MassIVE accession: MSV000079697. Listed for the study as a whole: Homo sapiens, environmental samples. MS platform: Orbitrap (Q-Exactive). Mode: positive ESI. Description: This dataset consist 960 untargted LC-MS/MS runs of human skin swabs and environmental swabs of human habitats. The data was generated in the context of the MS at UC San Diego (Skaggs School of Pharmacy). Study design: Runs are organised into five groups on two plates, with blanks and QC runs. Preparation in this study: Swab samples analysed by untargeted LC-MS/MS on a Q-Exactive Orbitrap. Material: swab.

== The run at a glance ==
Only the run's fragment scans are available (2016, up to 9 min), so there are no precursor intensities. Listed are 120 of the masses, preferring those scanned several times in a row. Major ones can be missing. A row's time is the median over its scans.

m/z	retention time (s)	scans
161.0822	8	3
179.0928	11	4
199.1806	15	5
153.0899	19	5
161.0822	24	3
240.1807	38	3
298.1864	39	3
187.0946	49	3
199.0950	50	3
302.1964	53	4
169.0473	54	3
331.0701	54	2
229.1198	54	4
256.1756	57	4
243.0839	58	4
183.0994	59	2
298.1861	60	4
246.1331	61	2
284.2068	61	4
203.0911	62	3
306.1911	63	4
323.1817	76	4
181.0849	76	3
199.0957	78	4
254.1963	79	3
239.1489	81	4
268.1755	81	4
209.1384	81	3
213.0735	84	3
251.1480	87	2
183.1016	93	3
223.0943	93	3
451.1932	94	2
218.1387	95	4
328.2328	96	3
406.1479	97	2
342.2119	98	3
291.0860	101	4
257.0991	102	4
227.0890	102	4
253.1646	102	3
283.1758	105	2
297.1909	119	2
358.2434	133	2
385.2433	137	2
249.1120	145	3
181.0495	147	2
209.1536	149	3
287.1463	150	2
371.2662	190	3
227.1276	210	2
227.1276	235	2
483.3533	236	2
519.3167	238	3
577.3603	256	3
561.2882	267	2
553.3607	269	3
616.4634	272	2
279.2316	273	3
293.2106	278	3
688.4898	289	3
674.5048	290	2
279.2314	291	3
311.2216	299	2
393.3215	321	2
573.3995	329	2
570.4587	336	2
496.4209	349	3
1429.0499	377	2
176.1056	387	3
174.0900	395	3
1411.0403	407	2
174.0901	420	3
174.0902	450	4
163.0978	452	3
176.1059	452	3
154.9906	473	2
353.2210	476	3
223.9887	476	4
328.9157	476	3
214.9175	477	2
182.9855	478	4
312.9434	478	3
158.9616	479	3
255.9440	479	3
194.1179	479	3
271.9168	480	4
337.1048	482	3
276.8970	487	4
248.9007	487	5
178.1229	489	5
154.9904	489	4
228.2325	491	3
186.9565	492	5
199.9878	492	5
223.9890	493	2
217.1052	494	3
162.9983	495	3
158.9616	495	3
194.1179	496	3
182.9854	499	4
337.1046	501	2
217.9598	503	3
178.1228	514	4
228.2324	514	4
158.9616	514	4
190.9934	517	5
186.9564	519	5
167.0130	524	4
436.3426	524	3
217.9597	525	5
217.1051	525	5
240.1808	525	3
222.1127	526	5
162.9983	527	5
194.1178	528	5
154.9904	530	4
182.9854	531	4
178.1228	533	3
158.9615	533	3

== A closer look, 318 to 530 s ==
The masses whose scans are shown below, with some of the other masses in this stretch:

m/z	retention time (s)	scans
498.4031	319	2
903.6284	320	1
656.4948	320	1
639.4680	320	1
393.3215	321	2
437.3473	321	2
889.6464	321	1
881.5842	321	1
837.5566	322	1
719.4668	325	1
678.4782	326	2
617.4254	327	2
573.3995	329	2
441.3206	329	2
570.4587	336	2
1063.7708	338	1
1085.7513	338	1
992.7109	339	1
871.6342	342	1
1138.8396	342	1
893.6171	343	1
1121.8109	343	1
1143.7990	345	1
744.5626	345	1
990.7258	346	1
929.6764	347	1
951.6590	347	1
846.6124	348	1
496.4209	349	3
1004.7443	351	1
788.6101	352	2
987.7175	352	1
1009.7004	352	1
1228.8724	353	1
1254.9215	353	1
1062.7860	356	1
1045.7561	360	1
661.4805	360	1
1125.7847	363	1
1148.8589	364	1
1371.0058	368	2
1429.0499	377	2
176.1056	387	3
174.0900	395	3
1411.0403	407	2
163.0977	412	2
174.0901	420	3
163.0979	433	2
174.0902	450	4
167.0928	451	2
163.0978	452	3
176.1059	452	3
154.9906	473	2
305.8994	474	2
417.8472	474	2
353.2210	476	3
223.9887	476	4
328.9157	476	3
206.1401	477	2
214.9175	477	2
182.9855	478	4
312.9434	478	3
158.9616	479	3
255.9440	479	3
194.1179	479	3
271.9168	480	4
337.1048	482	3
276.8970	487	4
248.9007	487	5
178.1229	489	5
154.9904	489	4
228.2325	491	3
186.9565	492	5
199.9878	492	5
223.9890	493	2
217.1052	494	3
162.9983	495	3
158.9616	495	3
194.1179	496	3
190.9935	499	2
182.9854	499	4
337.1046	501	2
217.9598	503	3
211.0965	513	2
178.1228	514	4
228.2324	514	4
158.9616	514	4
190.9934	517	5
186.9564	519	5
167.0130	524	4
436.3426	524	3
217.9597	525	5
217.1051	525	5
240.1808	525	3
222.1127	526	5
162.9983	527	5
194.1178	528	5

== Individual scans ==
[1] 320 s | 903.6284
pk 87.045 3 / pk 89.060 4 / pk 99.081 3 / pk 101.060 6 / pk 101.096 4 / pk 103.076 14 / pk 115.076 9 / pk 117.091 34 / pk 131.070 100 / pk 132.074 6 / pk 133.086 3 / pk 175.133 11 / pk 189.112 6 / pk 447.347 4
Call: Fragments with one fitting formula: 117.091 C6H13O2+, 115.076 C6H11O2+, 103.076 C5H11O2+, 101.060 C5H9O2+.

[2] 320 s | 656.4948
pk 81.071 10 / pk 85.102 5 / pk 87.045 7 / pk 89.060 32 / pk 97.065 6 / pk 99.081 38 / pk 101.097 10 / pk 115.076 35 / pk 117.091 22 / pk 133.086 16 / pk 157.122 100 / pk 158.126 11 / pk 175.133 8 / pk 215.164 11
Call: C33H70NO11+; most likely C33H66O11 as [M+NH4]+. No structure assigned. (p = 0.86). Likely class: Organooxygen compounds.
Structure candidates for C33H66O11 [M+NH4]+, most likely first:
  C=CCOCC(C)OCC(C)OCC(C)OCC(C)OCC(C)OCC(C)OCC(C)OCC(C)OCC(C)OCC(C)O (in silico) (0.15)
  C=CCOC(C)COC(C)COC(C)COC(C)COC(C)COC(C)COC(C)COC(C)COC(C)COC(C)CO (in silico) (0.05)
  something else (0.80)
Assigned peaks:
  215.164 C12H23O3+
  175.133 C9H19O3+
  157.122 C9H17O2+
  117.091 C6H13O2+
  115.076 C6H11O2+
  101.097 C6H13O+
  99.081 C6H11O+
  97.065 C6H9O+
  89.060 C4H9O2+
  87.045 C4H7O2+
  85.102 C6H13+
  81.071 C6H9+

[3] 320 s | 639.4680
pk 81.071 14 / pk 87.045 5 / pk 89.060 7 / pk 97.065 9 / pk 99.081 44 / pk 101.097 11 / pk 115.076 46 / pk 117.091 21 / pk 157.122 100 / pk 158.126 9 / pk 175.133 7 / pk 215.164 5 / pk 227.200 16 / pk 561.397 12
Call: Elutes with scan 2, and together they fit one molecule, C33H66O11, as [M+NH4]+ there and [M+H]+ here. From this scan alone: Tentative formulas, best first: C33H67O11+ 0.82. If right, neutral C33H66O11, [M+H]+. Assuming C33H67O11+: assigned ions: 227.200 C14H27O2+, 215.164 C12H23O3+, 175.133 C9H19O3+, 157.122 C9H17O2+, 117.091 C6H13O2+, 115.076 C6H11O2+, 101.097 C6H13O+, 99.081 C6H11O+, 97.065 C6H9O+, 89.060 C4H9O2+, 87.045 C4H7O2+, 81.071 C6H9+.

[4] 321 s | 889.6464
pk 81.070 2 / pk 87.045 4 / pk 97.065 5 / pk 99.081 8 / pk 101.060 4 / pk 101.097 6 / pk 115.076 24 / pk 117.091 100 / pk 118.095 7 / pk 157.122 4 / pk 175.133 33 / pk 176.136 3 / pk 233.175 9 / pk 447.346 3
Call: Likely CC(O)COC(C)COC(C)COC(C)COC(C)COC(C)COC(C)COC(C)COC(C)COC(C)COC(C)COC(C)COC(C)COC(C)COC(C)CO (C45H92O16, [M+H]+). (p = 0.74). Likely class: Organooxygen compounds.
Structure candidates for C45H92O16 [M+H]+, most likely first:
  CC(O)COC(C)COC(C)COC(C)COC(C)COC(C)COC(C)COC(C)COC(C)COC(C)COC(C)COC(C)COC(C)COC(C)COC(C)CO (0.74)
  something else (0.26)
Assigned peaks:
  233.175 C12H25O4+
  175.133 C9H19O3+
  157.122 C9H17O2+
  117.091 C6H13O2+
  115.076 C6H11O2+
  101.097 C6H13O+
  101.060 C5H9O2+
  99.081 C6H11O+
  97.065 C6H9O+

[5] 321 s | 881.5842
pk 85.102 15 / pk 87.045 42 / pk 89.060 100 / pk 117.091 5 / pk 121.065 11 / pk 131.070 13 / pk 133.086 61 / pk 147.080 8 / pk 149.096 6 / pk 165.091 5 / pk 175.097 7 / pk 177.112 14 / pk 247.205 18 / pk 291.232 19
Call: [M+H]+ of C45H84O16; a weak lead is CCCCCCCCCc1ccc(OCCOCCOCCOCCOCCOCCOCCOCCOCCOCCOCCOCCOCCOCCOCCO)cc1 or something close to it. (p = 0.51).
Structure candidates for C45H84O16 [M+H]+, most likely first:
  CCCCCCCCCc1ccc(OCCOCCOCCOCCOCCOCCOCCOCCOCCOCCOCCOCCOCCOCCOCCO)cc1 (0.41)
  CCC(C)CCC(CC)c1ccc(OCCOCCOCCOCCOCCOCCOCCOCCOCCOCCOCCOCCOCCOCCOCCO)cc1 (0.04)
  something else (0.55)
Assigned peaks:
  291.232 C19H31O2+
  247.205 C17H27O+
  175.097 C8H15O4+
  165.091 C10H13O2+
  149.096 C10H13O+
  147.080 C10H11O+
  121.065 C8H9O+
  117.091 C6H13O2+
  89.060 C4H9O2+
  87.045 C4H7O2+
  85.102 C6H13+

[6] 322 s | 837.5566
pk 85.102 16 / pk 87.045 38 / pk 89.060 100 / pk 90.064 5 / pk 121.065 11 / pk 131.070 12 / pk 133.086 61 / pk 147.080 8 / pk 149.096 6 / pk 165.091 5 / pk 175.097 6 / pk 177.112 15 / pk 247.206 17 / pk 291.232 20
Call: [M+H]+ of C43H80O15; a weak lead is CCCCCCCCCc1ccc(OCCOCCOCCOCCOCCOCCOCCOCCOCCOCCOCCOCCOCCOCCO)cc1 or something close to it. (p = 0.51). Likely class: Phenol ethers.
Structure candidates for C43H80O15 [M+H]+, most likely first:
  CCCCCCCCCc1ccc(OCCOCCOCCOCCOCCOCCOCCOCCOCCOCCOCCOCCOCCOCCO)cc1 (0.42)
  CCC(C)CCC(CC)c1ccc(OCCOCCOCCOCCOCCOCCOCCOCCOCCOCCOCCOCCOCCOCCO)cc1 (0.03)
  something else (0.55)
Assigned peaks:
  291.232 C19H31O2+
  247.206 C17H27O+
  175.097 C8H15O4+
  165.091 C10H13O2+
  149.096 C10H13O+
  147.080 C10H11O+
  121.065 C8H9O+
  89.060 C4H9O2+
  87.045 C4H7O2+
  85.102 C6H13+

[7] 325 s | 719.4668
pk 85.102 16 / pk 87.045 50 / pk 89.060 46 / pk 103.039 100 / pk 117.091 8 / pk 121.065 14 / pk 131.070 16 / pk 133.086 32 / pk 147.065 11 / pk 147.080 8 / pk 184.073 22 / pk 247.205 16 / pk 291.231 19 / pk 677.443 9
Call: Fragments with one fitting formula: 121.065 C8H9O+, 117.091 C6H13O2+, 103.039 C4H7O3+, 89.060 C4H9O2+, 87.045 C4H7O2+, 85.102 C6H13+. Commonly read as 89.060 (polyethylene glycol unit), though other structures fit.

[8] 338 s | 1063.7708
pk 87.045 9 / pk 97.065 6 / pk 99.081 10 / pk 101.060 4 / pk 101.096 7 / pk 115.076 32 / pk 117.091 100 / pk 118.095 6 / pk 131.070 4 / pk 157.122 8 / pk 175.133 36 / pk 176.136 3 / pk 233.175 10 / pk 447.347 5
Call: [M+H]+ of C54H110O19; best candidate, uncertain: CC(O)COC(C)COC(C)COC(C)COC(C)COC(C)COC(C)COC(C)COC(C)COC(C)COC(C)COC(C)COC(C)COC(C)COC(C)COC(C)COC(C)COC(C)CO. (p = 0.52).
Structure candidates for C54H110O19 [M+H]+, most likely first:
  CC(O)COC(C)COC(C)COC(C)COC(C)COC(C)COC(C)COC(C)COC(C)COC(C)COC(C)COC(C)COC(C)COC(C)COC(C)COC(C)COC(C)COC(C)CO (0.52)
  something else (0.48)
Assigned peaks:
  447.347 C28H47O4+
  233.175 C12H25O4+
  175.133 C9H19O3+
  157.122 C9H17O2+
  117.091 C6H13O2+
  115.076 C6H11O2+
  101.096 C6H13O+
  99.081 C6H11O+
  97.065 C6H9O+
  87.045 C4H7O2+

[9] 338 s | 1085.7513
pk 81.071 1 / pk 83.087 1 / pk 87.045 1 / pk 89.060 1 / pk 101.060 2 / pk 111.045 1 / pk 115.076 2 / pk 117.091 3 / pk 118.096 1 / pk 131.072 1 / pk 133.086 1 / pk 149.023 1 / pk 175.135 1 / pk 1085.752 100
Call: Appears at about the same time as scan 8, and together they fit one molecule, C54H110O19, as [M+H]+ there and [M+Na]+ here. That would make the ion C54H110NaO19+.
Structure candidates for C54H110O19 [M+Na]+, most likely first:
  CC(O)COC(C)COC(C)COC(C)COC(C)COC(C)COC(C)COC(C)COC(C)COC(C)COC(C)COC(C)COC(C)COC(C)COC(C)COC(C)COC(C)COC(C)CO (0.23)
  something else (0.77)
Assigned peaks:
  1085.752 precursor
  149.023 C8H5O3+
  117.091 C6H13O2+
  115.076 C6H11O2+
  101.060 C5H9O2+
  89.060 C4H9O2+
  87.045 C4H7O2+
  83.087 C6H11+

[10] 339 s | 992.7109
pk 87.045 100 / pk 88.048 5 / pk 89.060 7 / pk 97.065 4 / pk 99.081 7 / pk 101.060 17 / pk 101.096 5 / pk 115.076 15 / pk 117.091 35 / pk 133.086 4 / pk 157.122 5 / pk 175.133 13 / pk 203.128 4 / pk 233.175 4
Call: Fragments with one fitting formula: 117.091 C6H13O2+, 115.076 C6H11O2+, 101.060 C5H9O2+, 99.081 C6H11O+, 89.060 C4H9O2+, 87.045 C4H7O2+.

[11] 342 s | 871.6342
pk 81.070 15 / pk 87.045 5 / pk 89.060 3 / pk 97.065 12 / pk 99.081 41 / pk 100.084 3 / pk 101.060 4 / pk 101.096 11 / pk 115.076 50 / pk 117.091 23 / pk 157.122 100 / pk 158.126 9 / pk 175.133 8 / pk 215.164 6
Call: Fragments with one fitting formula: 117.091 C6H13O2+, 115.076 C6H11O2+, 101.096 C6H13O+, 99.081 C6H11O+, 97.065 C6H9O+, 81.070 C6H9+.

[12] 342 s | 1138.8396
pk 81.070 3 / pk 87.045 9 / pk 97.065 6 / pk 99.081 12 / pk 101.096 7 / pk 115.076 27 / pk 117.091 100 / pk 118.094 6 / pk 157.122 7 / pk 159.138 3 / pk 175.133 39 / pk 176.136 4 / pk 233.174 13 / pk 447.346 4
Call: [M+NH4]+ of C57H116O20; best candidate, uncertain: CC(O)COC(C)COC(C)COC(C)COC(C)COC(C)COC(C)COC(C)COC(C)COC(C)COC(C)COC(C)COC(C)COC(C)COC(C)COC(C)COC(C)COC(C)COC(C)CO. (p = 0.62).
Structure candidates for C57H116O20 [M+NH4]+, most likely first:
  CC(O)COC(C)COC(C)COC(C)COC(C)COC(C)COC(C)COC(C)COC(C)COC(C)COC(C)COC(C)COC(C)COC(C)COC(C)COC(C)COC(C)COC(C)COC(C)CO (0.62)
  something else (0.38)
Assigned peaks:
  233.174 C12H25O4+
  175.133 C9H19O3+
  157.122 C9H17O2+
  117.091 C6H13O2+
  115.076 C6H11O2+
  101.096 C6H13O+
  99.081 C6H11O+
  97.065 C6H9O+
  87.045 C4H7O2+

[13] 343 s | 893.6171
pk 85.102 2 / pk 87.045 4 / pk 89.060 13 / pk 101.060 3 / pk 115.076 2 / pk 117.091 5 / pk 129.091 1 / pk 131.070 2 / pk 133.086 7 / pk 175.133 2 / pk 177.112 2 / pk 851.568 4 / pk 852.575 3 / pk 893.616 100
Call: Fragments with one fitting formula: 117.091 C6H13O2+, 115.076 C6H11O2+, 101.060 C5H9O2+, 89.060 C4H9O2+, 87.045 C4H7O2+, 85.102 C6H13+. Commonly read as 89.060 (polyethylene glycol unit), though other structures fit.

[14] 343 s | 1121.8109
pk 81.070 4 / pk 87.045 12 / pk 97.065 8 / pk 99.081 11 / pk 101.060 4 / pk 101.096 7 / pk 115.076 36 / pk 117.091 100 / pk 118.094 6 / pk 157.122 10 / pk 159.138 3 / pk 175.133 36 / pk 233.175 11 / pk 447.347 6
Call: Elutes with scan 12, and the two masses fit one molecule, C57H116O20, as [M+NH4]+ there and [M+H]+ here. So this ion is probably C57H117O20+.
Assigned peaks:
  447.347 C28H47O4+
  233.175 C12H25O4+
  175.133 C9H19O3+
  157.122 C9H17O2+
  117.091 C6H13O2+
  115.076 C6H11O2+
  101.096 C6H13O+
  101.060 C5H9O2+
  99.081 C6H11O+
  97.065 C6H9O+
  87.045 C4H7O2+

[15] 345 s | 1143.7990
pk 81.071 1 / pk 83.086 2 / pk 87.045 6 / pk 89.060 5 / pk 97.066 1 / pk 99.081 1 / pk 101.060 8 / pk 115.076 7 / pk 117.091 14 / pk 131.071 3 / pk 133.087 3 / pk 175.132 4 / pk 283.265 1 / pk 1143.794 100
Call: Appears at about the same time as scan 12, and together they fit one molecule, C57H116O20, as [M+NH4]+ there and [M+Na]+ here. [M+Na]+ of C57H116O20; best candidate, uncertain: CC(O)COC(C)COC(C)COC(C)COC(C)COC(C)COC(C)COC(C)COC(C)COC(C)COC(C)COC(C)COC(C)COC(C)COC(C)COC(C)COC(C)COC(C)COC(C)CO. This ion alone may not settle the call. (p = 0.54).
Assigned peaks:
  1143.794 precursor
  283.265 C18H35O2+
  175.132 C9H19O3+
  117.091 C6H13O2+
  115.076 C6H11O2+
  101.060 C5H9O2+
  99.081 C6H11O+
  97.066 C6H9O+
  89.060 C4H9O2+
  87.045 C4H7O2+
  83.086 C6H11+
  81.071 C6H9+

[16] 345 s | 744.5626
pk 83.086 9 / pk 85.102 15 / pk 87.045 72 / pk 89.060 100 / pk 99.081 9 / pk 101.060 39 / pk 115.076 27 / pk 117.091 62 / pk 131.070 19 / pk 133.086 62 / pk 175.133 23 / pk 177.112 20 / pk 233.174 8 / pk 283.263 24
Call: Tentative formulas, best first: C41H78NO10+ 0.82. Assuming C41H78NO10+: fragment formulas: 283.263 C18H35O2+, 233.174 C12H25O4+, 175.133 C9H19O3+, 117.091 C6H13O2+, 115.076 C6H11O2+, 101.060 C5H9O2+, 99.081 C6H11O+, 87.045 C4H7O2+, 85.102 C6H13+, 83.086 C6H11+.

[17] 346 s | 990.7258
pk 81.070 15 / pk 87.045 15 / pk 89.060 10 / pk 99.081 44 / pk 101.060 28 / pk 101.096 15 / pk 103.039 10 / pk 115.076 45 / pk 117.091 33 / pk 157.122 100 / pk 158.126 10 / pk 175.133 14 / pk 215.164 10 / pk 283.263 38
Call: Fragments with one fitting formula: 117.091 C6H13O2+, 115.076 C6H11O2+, 103.039 C4H7O3+, 101.096 C6H13O+, 101.060 C5H9O2+, 99.081 C6H11O+, 89.060 C4H9O2+, 87.045 C4H7O2+, 81.070 C6H9+.

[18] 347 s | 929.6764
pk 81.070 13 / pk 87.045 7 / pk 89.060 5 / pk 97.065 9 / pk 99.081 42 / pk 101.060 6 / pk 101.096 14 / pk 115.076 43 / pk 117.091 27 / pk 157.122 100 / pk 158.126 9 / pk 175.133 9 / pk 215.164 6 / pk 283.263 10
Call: Ion formula probably C48H97O16+. This ion alone may not settle the call. (p = 0.51).
Assigned peaks:
  283.263 C18H35O2+
  215.164 C12H23O3+
  175.133 C9H19O3+
  157.122 C9H17O2+
  117.091 C6H13O2+
  115.076 C6H11O2+
  101.096 C6H13O+
  101.060 C5H9O2+
  99.081 C6H11O+
  97.065 C6H9O+
  89.060 C4H9O2+
  87.045 C4H7O2+
  81.070 C6H9+

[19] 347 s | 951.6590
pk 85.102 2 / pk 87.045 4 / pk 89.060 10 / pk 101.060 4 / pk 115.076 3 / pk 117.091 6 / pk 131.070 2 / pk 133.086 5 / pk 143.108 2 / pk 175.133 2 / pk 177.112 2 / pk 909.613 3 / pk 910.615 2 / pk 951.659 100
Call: Ion formula probably C48H96NaO16+. This ion alone may not settle the call. (p = 0.69).
Assigned peaks:
  951.659 precursor
  909.613 C45H90NaO16+ (loss of C3H6)
  175.133 C9H19O3+
  117.091 C6H13O2+
  115.076 C6H11O2+
  101.060 C5H9O2+
  89.060 C4H9O2+
  87.045 C4H7O2+
  85.102 C6H13+

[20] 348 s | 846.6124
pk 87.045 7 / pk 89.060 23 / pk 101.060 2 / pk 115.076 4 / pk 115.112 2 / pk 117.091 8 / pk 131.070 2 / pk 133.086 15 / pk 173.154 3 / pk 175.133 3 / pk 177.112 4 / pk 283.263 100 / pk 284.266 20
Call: [M+NH4]+ of C42H84O15; probably CCCCCCCCCCCCCCCC(=O)OCCOCCOCCOCCOCCOCCOCCOCCOCCOCCOCCOCCOCCO or a near isomer. (p = 0.73). Likely class: Fatty Acyls.
Assigned peaks:
  283.263 C18H35O2+
  117.091 C6H13O2+
  89.060 C4H9O2+
  87.045 C4H7O2+

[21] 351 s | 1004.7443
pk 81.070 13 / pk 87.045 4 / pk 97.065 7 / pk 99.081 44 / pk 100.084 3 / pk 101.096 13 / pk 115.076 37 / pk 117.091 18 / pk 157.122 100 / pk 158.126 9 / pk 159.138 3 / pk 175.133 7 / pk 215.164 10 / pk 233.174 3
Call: Fragments with one fitting formula: 117.091 C6H13O2+, 115.076 C6H11O2+, 101.096 C6H13O+, 99.081 C6H11O+, 97.065 C6H9O+, 81.070 C6H9+.

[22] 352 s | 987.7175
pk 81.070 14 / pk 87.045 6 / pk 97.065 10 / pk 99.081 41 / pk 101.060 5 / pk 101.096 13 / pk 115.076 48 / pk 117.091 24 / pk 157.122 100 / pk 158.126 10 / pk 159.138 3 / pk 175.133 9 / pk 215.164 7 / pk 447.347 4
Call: Fragments with one fitting formula: 117.091 C6H13O2+, 115.076 C6H11O2+, 101.096 C6H13O+, 101.060 C5H9O2+, 99.081 C6H11O+, 97.065 C6H9O+, 87.045 C4H7O2+, 81.070 C6H9+.

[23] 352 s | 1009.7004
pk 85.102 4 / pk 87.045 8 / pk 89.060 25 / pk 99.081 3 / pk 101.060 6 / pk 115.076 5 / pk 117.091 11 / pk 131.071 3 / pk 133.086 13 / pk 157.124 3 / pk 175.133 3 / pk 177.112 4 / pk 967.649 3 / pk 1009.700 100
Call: Fragments with one fitting formula: 117.091 C6H13O2+, 115.076 C6H11O2+, 101.060 C5H9O2+, 99.081 C6H11O+, 89.060 C4H9O2+, 87.045 C4H7O2+, 85.102 C6H13+. Commonly read as 89.060 (polyethylene glycol unit), though other structures fit.

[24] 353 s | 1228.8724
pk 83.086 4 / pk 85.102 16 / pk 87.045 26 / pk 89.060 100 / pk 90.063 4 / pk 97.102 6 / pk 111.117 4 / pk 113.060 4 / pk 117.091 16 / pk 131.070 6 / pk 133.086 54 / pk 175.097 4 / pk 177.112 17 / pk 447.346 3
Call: C60H126NO23+; most likely C60H122O23 as [M+NH4]+. No structure assigned. (p = 0.75).
Structure candidates for C60H122O23 [M+NH4]+, most likely first:
  CCCCCCCCCCCCCCCCOCCOCCOCCOCCOCCOCCOCCOCCOCCOCCOCCOCCOCCOCCOCCOCCOCCOCCOCCOCCOCCOCCO (0.34)
  CCCCCCCCCCCCCCC(C)OCCOCCOCCOCCOCCOCCOCCOCCOCCOCCOCCOCCOCCOCCOCCOCCOCCOCCOCCOCCOCCOCCO (in silico) (0.03)
  something else (0.63)
Assigned peaks:
  117.091 C6H13O2+
  97.102 C7H13+
  89.060 C4H9O2+
  87.045 C4H7O2+
  85.102 C6H13+
  83.086 C6H11+

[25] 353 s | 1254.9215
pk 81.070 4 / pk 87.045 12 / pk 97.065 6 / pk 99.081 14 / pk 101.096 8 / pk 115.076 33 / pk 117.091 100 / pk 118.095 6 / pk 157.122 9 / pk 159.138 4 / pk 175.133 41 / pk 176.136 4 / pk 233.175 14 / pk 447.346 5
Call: Likely CC(O)COC(C)COC(C)COC(C)COC(C)COC(C)COC(C)COC(C)COC(C)COC(C)COC(C)COC(C)COC(C)COC(C)COC(C)COC(C)COC(C)COC(C)COC(C)COC(C)COC(C)CO (C63H128O22, [M+NH4]+). (p = 0.76).
Structure candidates for C63H128O22 [M+NH4]+, most likely first:
  CC(O)COC(C)COC(C)COC(C)COC(C)COC(C)COC(C)COC(C)COC(C)COC(C)COC(C)COC(C)COC(C)COC(C)COC(C)COC(C)COC(C)COC(C)COC(C)COC(C)COC(C)CO (0.76)
  something else (0.24)
Assigned peaks:
  447.346 C28H47O4+
  233.175 C12H25O4+
  175.133 C9H19O3+
  157.122 C9H17O2+
  117.091 C6H13O2+
  115.076 C6H11O2+
  101.096 C6H13O+
  99.081 C6H11O+
  97.065 C6H9O+
  87.045 C4H7O2+
  81.070 C6H9+

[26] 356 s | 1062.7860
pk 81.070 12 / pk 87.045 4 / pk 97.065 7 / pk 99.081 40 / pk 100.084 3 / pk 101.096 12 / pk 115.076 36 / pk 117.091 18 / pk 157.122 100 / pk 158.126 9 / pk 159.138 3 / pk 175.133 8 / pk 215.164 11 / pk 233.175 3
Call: Fragments with one fitting formula: 117.091 C6H13O2+, 115.076 C6H11O2+, 101.096 C6H13O+, 99.081 C6H11O+, 97.065 C6H9O+, 81.070 C6H9+.

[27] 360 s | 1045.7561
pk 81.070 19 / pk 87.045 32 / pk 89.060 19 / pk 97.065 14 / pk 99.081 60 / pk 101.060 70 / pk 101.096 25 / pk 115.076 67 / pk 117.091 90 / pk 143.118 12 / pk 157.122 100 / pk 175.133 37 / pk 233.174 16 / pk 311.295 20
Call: Fragments with one fitting formula: 143.118 C7H15N2O+, 117.091 C6H13O2+, 115.076 C6H11O2+, 101.096 C6H13O+, 101.060 C5H9O2+, 99.081 C6H11O+, 97.065 C6H9O+, 89.060 C4H9O2+, 87.045 C4H7O2+, 81.070 C6H9+. Commonly read as 89.060 (polyethylene glycol unit), though other structures fit.

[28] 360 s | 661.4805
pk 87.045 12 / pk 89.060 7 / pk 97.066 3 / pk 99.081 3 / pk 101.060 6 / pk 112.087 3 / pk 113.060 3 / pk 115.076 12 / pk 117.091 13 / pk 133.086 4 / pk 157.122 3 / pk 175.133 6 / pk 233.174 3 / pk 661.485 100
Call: Fragments with one fitting formula: 117.091 C6H13O2+, 115.076 C6H11O2+, 113.060 C6H9O2+, 112.087 C5H10N3+, 101.060 C5H9O2+, 99.081 C6H11O+, 89.060 C4H9O2+, 87.045 C4H7O2+. Commonly read as 89.060 (polyethylene glycol unit), though other structures fit.

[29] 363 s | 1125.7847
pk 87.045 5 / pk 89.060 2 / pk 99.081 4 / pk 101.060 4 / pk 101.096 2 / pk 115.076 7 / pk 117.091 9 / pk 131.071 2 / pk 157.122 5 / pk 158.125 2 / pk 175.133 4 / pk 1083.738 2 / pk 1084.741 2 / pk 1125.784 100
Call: Losses from the precursor: C3H6 to 1083.738. Fragments with one fitting formula: 117.091 C6H13O2+, 115.076 C6H11O2+, 101.096 C6H13O+, 101.060 C5H9O2+, 99.081 C6H11O+, 89.060 C4H9O2+, 87.045 C4H7O2+. Commonly read as 89.060 (polyethylene glycol unit), though other structures fit.

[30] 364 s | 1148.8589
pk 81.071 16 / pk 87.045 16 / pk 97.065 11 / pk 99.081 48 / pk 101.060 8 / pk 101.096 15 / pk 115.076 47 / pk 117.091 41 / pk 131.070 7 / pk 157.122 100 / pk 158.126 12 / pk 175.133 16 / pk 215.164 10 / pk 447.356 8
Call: Fragments with one fitting formula: 117.091 C6H13O2+, 115.076 C6H11O2+, 101.096 C6H13O+, 101.060 C5H9O2+, 99.081 C6H11O+, 97.065 C6H9O+, 87.045 C4H7O2+, 81.071 C6H9+.

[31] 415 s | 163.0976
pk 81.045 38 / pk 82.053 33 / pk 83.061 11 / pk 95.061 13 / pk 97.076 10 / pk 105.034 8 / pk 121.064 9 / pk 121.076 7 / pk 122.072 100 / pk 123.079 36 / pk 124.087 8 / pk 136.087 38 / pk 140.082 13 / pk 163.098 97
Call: Ion formula C8H11N4+; adduct and structure open. (p = 1.00).
Assigned peaks:
  163.098 precursor
  136.087 C7H10N3+ (loss of HCN)
  124.087 C6H10N3+ (loss of C2HN)
  123.079 C6H9N3+•
  122.072 C6H8N3+ (loss of C2H3N)
  121.076 C7H9N2+ (loss of CH2N2)
  97.076 C5H9N2+ (loss of C3H2N2)
  95.061 C5H7N2+ (loss of C3H4N2)
  83.061 C4H7N2+ (loss of C4H4N2)
  81.045 C4H5N2+ (loss of C4H6N2)

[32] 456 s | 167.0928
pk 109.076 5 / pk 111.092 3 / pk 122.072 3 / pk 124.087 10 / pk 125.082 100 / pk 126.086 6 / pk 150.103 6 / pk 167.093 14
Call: C7H11N4O+; most likely C7H10N4O as [M+H]+. No structure assigned. (p = 0.95). Likely class: Organonitrogen compounds.
Structure candidates for C7H10N4O [M+H]+, most likely first:
  CC(=O)Nc1nc(C)nc(C)n1 (in silico) (0.06)
  CC(=O)Nc1nnc(C)c(C)n1 (in silico) (0.05)
  N-[6-(methylamino)pyrimidin-4-yl]acetamide, CNc1cc(NC(C)=O)ncn1 (0.04)
  something else (0.85)
Assigned peaks:
  167.093 precursor
  125.082 C5H9N4+ (loss of C2H2O)
  124.087 C6H10N3+ (loss of HNCO)
  109.076 C6H9N2+ (loss of CH2N2O)

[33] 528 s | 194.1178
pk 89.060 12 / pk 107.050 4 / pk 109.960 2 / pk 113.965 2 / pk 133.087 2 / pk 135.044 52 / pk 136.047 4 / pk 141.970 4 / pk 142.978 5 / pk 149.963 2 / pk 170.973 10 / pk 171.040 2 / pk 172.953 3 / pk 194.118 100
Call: Ion formula C11H16NO2+; adduct and structure open. (p = 0.90).
Assigned peaks:
  194.118 precursor
  135.044 C8H7O2+ (loss of C3H9N)
  107.050 C7H7O+ (loss of C4H9NO)

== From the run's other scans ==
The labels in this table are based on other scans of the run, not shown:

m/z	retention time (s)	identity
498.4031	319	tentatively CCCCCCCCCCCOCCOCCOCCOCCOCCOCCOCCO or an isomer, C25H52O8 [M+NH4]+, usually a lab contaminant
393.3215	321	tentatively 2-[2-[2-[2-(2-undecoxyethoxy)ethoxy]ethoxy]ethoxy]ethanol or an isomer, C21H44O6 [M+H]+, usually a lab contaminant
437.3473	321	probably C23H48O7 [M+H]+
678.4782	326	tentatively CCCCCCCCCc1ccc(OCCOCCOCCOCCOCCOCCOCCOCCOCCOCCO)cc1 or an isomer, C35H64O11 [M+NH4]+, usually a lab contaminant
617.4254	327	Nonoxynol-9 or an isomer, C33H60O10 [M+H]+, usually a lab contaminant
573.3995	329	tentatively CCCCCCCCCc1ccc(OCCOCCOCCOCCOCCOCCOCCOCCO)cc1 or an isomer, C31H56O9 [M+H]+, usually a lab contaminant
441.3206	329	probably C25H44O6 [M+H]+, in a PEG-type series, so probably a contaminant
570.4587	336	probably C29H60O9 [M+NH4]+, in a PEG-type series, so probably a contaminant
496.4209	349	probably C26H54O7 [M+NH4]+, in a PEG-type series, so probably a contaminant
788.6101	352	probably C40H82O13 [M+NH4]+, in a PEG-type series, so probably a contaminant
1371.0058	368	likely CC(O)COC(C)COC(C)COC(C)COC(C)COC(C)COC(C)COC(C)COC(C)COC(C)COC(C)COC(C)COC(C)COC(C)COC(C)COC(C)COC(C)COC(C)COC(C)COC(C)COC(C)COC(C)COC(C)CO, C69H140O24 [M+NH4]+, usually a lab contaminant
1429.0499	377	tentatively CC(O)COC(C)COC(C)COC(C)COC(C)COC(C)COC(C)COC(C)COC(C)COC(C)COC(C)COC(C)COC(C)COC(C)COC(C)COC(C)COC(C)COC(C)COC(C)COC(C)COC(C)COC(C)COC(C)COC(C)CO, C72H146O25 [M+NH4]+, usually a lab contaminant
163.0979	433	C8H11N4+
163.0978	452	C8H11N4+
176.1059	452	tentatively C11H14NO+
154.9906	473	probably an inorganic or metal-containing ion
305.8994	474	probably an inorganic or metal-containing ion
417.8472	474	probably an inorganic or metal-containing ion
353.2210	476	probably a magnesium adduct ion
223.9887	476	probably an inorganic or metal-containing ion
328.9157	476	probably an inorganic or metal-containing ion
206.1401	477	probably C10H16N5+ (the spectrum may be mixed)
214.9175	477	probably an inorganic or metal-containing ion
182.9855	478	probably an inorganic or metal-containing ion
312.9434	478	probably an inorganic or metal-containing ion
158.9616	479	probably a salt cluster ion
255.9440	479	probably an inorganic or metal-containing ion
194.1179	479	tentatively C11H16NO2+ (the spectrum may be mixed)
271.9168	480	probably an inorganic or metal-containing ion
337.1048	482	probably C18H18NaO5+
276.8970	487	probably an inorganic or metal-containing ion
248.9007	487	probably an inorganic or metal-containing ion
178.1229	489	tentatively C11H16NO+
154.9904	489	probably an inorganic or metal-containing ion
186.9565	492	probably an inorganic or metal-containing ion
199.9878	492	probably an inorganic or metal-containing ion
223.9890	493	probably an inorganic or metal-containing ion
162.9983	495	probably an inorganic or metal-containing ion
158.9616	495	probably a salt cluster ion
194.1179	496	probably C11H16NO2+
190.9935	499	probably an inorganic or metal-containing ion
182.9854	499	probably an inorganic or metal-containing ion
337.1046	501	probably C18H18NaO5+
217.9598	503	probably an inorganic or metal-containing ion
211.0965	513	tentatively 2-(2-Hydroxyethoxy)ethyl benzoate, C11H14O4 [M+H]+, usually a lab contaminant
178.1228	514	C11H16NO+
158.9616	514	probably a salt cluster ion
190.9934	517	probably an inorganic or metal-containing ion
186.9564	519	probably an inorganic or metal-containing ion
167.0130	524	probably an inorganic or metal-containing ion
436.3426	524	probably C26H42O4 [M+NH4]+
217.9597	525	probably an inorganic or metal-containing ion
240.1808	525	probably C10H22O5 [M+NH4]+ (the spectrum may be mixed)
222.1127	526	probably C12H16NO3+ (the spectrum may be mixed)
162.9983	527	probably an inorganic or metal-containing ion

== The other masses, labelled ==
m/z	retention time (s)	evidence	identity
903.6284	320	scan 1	unknown
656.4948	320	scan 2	probably C33H66O11 [M+NH4]+
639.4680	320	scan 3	unknown
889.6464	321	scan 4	likely CC(O)COC(C)COC(C)COC(C)COC(C)COC(C)COC(C)COC(C)COC(C)COC(C)COC(C)COC(C)COC(C)COC(C)COC(C)CO, C45H92O16 [M+H]+, usually a lab contaminant
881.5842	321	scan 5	tentatively CCCCCCCCCc1ccc(OCCOCCOCCOCCOCCOCCOCCOCCOCCOCCOCCOCCOCCOCCOCCO)cc1 or an isomer, C45H84O16 [M+H]+, usually a lab contaminant
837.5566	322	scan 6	tentatively CCCCCCCCCc1ccc(OCCOCCOCCOCCOCCOCCOCCOCCOCCOCCOCCOCCOCCOCCO)cc1 or an isomer, C43H80O15 [M+H]+, usually a lab contaminant
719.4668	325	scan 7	unknown
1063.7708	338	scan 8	tentatively CC(O)COC(C)COC(C)COC(C)COC(C)COC(C)COC(C)COC(C)COC(C)COC(C)COC(C)COC(C)COC(C)COC(C)COC(C)COC(C)COC(C)COC(C)CO, C54H110O19 [M+H]+, usually a lab contaminant
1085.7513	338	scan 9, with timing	probably [M+Na]+ of the molecule that gives 1063.7708 (C54H110O19), usually a lab contaminant
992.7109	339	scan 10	unknown
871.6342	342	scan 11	unknown
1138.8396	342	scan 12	tentatively CC(O)COC(C)COC(C)COC(C)COC(C)COC(C)COC(C)COC(C)COC(C)COC(C)COC(C)COC(C)COC(C)COC(C)COC(C)COC(C)COC(C)COC(C)COC(C)CO, C57H116O20 [M+NH4]+, usually a lab contaminant
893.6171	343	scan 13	unknown
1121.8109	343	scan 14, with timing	probably [M+H]+ of the molecule that gives 1138.8396 (C57H116O20), usually a lab contaminant
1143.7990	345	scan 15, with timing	probably [M+Na]+ of the molecule that gives 1138.8396 (C57H116O20), usually a lab contaminant
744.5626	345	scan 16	unknown
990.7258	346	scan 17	unknown
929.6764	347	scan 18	tentatively C48H97O16+
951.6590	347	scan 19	tentatively C48H96NaO16+
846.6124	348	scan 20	likely CCCCCCCCCCCCCCCC(=O)OCCOCCOCCOCCOCCOCCOCCOCCOCCOCCOCCOCCOCCO or an isomer, C42H84O15 [M+NH4]+, usually a lab contaminant
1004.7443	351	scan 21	unknown
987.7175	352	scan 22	unknown
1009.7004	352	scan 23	unknown
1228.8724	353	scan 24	probably C60H122O23 [M+NH4]+, in a PEG-type series, so probably a contaminant
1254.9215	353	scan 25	likely CC(O)COC(C)COC(C)COC(C)COC(C)COC(C)COC(C)COC(C)COC(C)COC(C)COC(C)COC(C)COC(C)COC(C)COC(C)COC(C)COC(C)COC(C)COC(C)COC(C)COC(C)CO, C63H128O22 [M+NH4]+, usually a lab contaminant
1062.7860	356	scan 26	unknown
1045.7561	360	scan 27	unknown
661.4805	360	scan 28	unknown
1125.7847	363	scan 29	unknown
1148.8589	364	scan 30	unknown
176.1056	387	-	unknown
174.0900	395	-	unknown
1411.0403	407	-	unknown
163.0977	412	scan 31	C8H11N4+
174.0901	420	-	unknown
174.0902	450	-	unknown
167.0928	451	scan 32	probably C7H10N4O [M+H]+
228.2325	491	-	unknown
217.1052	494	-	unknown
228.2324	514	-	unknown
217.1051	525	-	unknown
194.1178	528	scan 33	C11H16NO2+

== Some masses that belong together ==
- At 338 s, 2 masses probably come from one molecule, tentatively CC(O)COC(C)COC(C)COC(C)COC(C)COC(C)COC(C)COC(C)COC(C)COC(C)COC(C)COC(C)COC(C)COC(C)COC(C)COC(C)COC(C)COC(C)CO (C54H110O19), usually a lab contaminant: 1063.7708 [M+H]+ and 1085.7513 [M+Na]+.
- At 342 s, 3 masses probably come from one molecule, tentatively CC(O)COC(C)COC(C)COC(C)COC(C)COC(C)COC(C)COC(C)COC(C)COC(C)COC(C)COC(C)COC(C)COC(C)COC(C)COC(C)COC(C)COC(C)COC(C)CO (C57H116O20), usually a lab contaminant: 1138.8396 [M+NH4]+, 1121.8109 [M+H]+ and 1143.7990 [M+Na]+.